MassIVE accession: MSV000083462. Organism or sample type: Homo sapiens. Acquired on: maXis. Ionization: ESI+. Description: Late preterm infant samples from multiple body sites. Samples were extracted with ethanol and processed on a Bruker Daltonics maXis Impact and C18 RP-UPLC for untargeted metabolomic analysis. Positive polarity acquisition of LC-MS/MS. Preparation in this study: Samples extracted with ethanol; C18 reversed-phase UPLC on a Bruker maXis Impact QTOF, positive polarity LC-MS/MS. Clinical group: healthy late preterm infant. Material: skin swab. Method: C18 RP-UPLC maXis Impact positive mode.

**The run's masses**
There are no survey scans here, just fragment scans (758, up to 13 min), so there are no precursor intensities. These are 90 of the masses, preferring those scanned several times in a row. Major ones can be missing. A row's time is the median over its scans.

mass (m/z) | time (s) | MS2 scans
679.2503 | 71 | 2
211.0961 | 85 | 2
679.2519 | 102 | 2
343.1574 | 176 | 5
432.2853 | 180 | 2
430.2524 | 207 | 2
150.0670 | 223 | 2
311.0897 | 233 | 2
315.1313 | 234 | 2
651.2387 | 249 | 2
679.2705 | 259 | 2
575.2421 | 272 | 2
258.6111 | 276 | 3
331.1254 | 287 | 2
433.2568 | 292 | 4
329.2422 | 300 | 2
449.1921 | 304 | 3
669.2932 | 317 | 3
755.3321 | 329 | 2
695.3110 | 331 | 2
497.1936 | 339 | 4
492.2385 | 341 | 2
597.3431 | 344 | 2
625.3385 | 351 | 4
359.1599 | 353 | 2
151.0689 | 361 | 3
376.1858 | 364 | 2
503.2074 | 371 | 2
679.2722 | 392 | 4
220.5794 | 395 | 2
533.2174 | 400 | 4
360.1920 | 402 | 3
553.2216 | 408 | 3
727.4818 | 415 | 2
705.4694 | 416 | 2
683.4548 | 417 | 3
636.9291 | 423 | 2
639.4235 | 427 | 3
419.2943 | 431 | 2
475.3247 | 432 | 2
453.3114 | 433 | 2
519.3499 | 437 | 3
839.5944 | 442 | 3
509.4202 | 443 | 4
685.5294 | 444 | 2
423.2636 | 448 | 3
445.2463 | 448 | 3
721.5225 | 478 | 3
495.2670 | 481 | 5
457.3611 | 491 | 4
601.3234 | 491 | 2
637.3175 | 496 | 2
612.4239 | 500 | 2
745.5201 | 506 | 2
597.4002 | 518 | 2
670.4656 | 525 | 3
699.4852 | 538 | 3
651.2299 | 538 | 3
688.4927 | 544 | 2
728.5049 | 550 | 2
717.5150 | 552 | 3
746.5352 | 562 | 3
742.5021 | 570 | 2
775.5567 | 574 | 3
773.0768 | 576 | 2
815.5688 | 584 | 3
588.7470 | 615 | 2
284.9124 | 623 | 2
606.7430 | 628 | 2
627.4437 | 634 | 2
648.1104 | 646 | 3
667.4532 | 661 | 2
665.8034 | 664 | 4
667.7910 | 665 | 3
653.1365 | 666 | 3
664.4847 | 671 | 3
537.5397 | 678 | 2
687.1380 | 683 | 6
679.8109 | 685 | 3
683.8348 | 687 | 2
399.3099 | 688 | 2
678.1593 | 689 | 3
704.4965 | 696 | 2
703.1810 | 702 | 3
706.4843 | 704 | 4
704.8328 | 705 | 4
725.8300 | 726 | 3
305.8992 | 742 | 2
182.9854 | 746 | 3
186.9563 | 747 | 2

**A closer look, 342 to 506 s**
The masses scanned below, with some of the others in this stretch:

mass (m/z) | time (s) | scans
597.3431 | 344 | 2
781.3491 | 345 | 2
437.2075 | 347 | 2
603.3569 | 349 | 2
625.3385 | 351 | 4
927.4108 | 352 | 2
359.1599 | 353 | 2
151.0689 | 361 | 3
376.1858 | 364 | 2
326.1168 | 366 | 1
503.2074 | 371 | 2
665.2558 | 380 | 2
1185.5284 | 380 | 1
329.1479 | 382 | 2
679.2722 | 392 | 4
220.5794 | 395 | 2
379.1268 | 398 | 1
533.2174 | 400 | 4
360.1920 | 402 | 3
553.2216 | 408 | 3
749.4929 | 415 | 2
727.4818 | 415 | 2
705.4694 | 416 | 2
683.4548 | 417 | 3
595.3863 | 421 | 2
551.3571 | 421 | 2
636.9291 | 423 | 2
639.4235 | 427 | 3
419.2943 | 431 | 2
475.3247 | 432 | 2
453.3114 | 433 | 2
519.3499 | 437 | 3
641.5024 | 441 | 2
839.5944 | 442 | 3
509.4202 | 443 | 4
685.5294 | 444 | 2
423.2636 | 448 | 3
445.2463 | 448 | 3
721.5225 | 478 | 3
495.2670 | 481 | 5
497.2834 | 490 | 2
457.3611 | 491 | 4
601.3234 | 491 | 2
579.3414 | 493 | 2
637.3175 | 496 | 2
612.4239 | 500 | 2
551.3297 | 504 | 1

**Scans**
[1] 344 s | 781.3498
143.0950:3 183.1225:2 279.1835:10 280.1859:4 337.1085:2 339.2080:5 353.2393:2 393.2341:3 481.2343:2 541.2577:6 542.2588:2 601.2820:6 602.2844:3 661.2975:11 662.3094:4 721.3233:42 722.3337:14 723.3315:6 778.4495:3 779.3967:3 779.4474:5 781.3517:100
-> Mass differences fit C2H4O2 to 721.3233, C6H12O6 to 601.2820. No confident formula. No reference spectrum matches.

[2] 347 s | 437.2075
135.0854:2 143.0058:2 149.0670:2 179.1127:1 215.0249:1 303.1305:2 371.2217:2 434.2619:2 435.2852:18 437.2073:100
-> Ion formula probably C23H30N2NaO5+. This ion alone may not settle the call.

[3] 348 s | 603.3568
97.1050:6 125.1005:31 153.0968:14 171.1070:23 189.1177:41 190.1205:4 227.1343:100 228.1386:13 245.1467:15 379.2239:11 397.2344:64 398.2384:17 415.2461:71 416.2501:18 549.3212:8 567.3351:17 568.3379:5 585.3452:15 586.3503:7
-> Mass differences fit H2O to 585.3452, 2 H2O to 567.3351. No confident formula. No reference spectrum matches.

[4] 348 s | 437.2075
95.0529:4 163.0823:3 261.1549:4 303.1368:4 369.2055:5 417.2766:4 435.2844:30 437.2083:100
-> Ion formula probably C23H30N2NaO5+. This ion alone may not settle the call.

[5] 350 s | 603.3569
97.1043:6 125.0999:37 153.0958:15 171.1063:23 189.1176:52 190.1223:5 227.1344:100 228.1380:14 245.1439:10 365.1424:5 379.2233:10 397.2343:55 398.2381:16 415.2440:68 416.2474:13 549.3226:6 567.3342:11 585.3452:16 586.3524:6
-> Mass differences fit H2O to 585.3452, 2 H2O to 567.3342. No confident formula. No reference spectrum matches.

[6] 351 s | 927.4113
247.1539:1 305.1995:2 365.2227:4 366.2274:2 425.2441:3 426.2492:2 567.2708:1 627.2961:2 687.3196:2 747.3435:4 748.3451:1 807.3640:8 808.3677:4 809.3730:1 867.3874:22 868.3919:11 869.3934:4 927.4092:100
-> Mass differences fit C2H4O2 to 867.3874, C6H12O6 to 747.3435. No confident formula. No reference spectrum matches.

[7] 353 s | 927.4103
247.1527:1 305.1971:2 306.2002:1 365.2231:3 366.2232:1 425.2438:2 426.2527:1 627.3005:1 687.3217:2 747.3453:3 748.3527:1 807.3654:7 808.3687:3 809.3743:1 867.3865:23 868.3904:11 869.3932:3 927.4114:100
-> Mass differences fit C2H4O2 to 867.3865, C6H12O6 to 747.3453. No confident formula. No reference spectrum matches.

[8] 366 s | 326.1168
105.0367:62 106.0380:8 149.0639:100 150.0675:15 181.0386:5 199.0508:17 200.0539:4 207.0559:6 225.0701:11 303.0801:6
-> Ranked ion formulas (unconfirmed): C14H20N3O4S+ 0.36. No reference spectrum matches.

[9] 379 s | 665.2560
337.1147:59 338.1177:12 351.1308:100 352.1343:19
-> Ranked ion formulas (unconfirmed): C36H41O12+ 0.08. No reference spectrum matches.

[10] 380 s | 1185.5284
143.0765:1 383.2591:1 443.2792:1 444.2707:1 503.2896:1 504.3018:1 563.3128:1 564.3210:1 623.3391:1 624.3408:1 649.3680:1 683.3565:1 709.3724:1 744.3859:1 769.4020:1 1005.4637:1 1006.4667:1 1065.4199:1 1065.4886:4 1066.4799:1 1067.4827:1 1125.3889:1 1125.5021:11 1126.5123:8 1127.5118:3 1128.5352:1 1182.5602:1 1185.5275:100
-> Mass differences fit C2H4O2 to 1125.5021, C6H12O6 to 1005.4637. No confident formula. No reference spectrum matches.

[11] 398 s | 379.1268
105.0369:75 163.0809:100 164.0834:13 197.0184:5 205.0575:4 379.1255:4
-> Ranked ion formulas (unconfirmed): C19H18F3N2O3+ 0.42; C17H23N4O2S2+ 0.08. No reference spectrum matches.

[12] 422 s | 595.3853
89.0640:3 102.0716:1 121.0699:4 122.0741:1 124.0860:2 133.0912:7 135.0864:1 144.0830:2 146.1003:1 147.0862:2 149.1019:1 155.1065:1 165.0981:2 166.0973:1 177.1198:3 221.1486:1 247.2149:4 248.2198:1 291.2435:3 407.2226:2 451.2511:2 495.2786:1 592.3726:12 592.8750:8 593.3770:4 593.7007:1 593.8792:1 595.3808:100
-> Ion formula probably C31H56NaO9+. This scan alone may not settle the call.

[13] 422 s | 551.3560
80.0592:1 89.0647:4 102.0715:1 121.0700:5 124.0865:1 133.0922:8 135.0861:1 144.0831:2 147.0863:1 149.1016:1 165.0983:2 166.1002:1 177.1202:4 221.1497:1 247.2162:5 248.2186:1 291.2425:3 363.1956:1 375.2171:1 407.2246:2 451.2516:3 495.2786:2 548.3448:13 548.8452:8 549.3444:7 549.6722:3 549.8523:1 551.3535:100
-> Ion formula probably C29H52NaO8+. This ion alone may not settle the call.

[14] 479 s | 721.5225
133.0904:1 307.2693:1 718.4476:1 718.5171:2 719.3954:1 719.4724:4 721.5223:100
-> Ion formula probably C40H74NaO9+. This ion alone may not settle the call.

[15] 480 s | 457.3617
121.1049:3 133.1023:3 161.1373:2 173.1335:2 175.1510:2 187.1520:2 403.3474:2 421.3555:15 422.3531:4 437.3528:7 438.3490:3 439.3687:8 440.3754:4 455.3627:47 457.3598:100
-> Ion formula probably C30H47O3+. The selected precursor is its M+2 isotope peak.

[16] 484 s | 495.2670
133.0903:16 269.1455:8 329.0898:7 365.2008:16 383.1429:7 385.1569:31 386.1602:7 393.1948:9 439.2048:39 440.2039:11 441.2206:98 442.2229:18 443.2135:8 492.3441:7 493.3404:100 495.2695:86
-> Ion C30H40O4P+, likely [M+H]+ of C30H39O4P; structure open. This scan alone may not settle the call. (p = 0.77).
Peak assignments: 383.1429: C22H24O4P+ (loss of C8H16) | 385.1569: C22H26O4P+ (loss of C8H14) | 439.2048: C26H32O4P+ (loss of C4H8) | 441.2206: C26H34O4P+ (loss of C4H6) | 495.2695: precursor
Possible structures for C30H39O4P [M+H]+ (probability): tris(4-tert-butylphenyl) phosphate, CC(C)(C)c1ccc(OP(=O)(Oc2ccc(C(C)(C)C)cc2)Oc2ccc(C(C)(C)C)cc2)cc1 33% | tris[4-(2-methylpropyl)phenyl] phosphate, CC(C)Cc1ccc(OP(=O)(Oc2ccc(CC(C)C)cc2)Oc2ccc(CC(C)C)cc2)cc1 10% | other 57%

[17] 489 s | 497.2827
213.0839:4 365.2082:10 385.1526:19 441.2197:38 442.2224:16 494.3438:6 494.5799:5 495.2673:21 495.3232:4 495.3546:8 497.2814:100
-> Tentatively bis(2,4-ditert-butylphenyl) hydrogen phosphate, CC(C)(C)c1ccc(OP(=O)(O)Oc2ccc(C(C)(C)C)cc2C(C)(C)C)c(C(C)(C)C)c1 (C28H43O4P, [M+Na]+). (p = 0.51). Class: Organic phosphoric acids and derivatives. This ion alone may not settle the call.
Peak assignments: 385.1526: C20H27NaO4P+ (loss of C8H16) | 441.2197: C24H35NaO4P+ (loss of C4H8) | 497.2814: precursor

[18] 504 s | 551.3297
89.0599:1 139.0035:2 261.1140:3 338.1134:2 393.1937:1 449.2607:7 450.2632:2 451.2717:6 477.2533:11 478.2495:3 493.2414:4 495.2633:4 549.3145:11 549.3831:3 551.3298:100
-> Ion formula probably C33H44FN2O4+. This scan alone may not settle the call. (p = 0.72).
Peak assignments: 261.1140: C15H17O4+ | 477.2533: C29H34FN2O3+ (loss of C4H10O) | 495.2633: C29H36FN2O4+ (loss of C4H8) | 551.3298: precursor
Possible structures for C33H43FN2O4 [M+H]+ (probability): Cc1nc2c(cc(C3CCC(C)(C)CC3)n2C)c(-c2cc(F)c3c(c2C)CCCO3)c1C(OC(C)(C)C)C(=O)O 27% | other 73%

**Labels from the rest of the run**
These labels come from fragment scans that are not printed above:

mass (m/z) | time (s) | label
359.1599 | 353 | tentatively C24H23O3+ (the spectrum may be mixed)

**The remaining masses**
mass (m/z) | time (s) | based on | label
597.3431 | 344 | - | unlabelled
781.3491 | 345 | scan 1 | unlabelled
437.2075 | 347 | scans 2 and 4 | tentatively C23H30N2NaO5+
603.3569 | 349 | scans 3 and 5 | unlabelled
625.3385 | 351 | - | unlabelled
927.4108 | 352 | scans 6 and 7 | unlabelled
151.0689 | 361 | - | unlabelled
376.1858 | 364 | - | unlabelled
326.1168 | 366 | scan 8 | unlabelled
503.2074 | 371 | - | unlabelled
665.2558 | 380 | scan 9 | unlabelled
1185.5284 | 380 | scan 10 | unlabelled
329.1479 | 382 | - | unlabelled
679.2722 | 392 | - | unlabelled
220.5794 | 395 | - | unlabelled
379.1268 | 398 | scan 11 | unlabelled
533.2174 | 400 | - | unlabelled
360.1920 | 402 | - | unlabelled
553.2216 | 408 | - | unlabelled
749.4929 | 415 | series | likely a PEG-type polymer or detergent, one of a series 44.026 Da apart in neutral mass
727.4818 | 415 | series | likely a PEG-type polymer or detergent, one of a series 44.026 Da apart in neutral mass
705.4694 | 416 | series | likely a PEG-type polymer or detergent, one of a series 44.026 Da apart in neutral mass
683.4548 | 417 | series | likely a PEG-type polymer or detergent, one of a series 44.026 Da apart in neutral mass
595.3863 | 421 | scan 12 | tentatively C31H56NaO9+
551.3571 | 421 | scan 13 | tentatively C29H52NaO8+
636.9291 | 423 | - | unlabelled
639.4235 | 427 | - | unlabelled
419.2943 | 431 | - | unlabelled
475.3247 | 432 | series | likely a PEG-type polymer or detergent, one of a series 44.026 Da apart in neutral mass
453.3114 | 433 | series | likely a PEG-type polymer or detergent, one of a series 44.026 Da apart in neutral mass
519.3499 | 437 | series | likely a PEG-type polymer or detergent, one of a series 44.026 Da apart in neutral mass
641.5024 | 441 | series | likely a PEG-type polymer or detergent, one of a series 44.026 Da apart in neutral mass
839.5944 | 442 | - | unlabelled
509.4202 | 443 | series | likely a PEG-type polymer or detergent, one of a series 44.026 Da apart in neutral mass
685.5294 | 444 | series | likely a PEG-type polymer or detergent, one of a series 44.026 Da apart in neutral mass
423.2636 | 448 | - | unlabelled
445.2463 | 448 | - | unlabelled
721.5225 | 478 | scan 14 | tentatively C40H74NaO9+
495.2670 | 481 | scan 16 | probably C30H39O4P [M+H]+
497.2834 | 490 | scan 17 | tentatively bis(2,4-ditert-butylphenyl) hydrogen phosphate, C28H43O4P [M+Na]+, usually a lab contaminant
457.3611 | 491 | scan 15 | perhaps an isotope peak of C30H47O3+
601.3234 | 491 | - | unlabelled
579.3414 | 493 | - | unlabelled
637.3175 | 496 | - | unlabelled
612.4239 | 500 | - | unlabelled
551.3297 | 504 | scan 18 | tentatively C33H44FN2O4+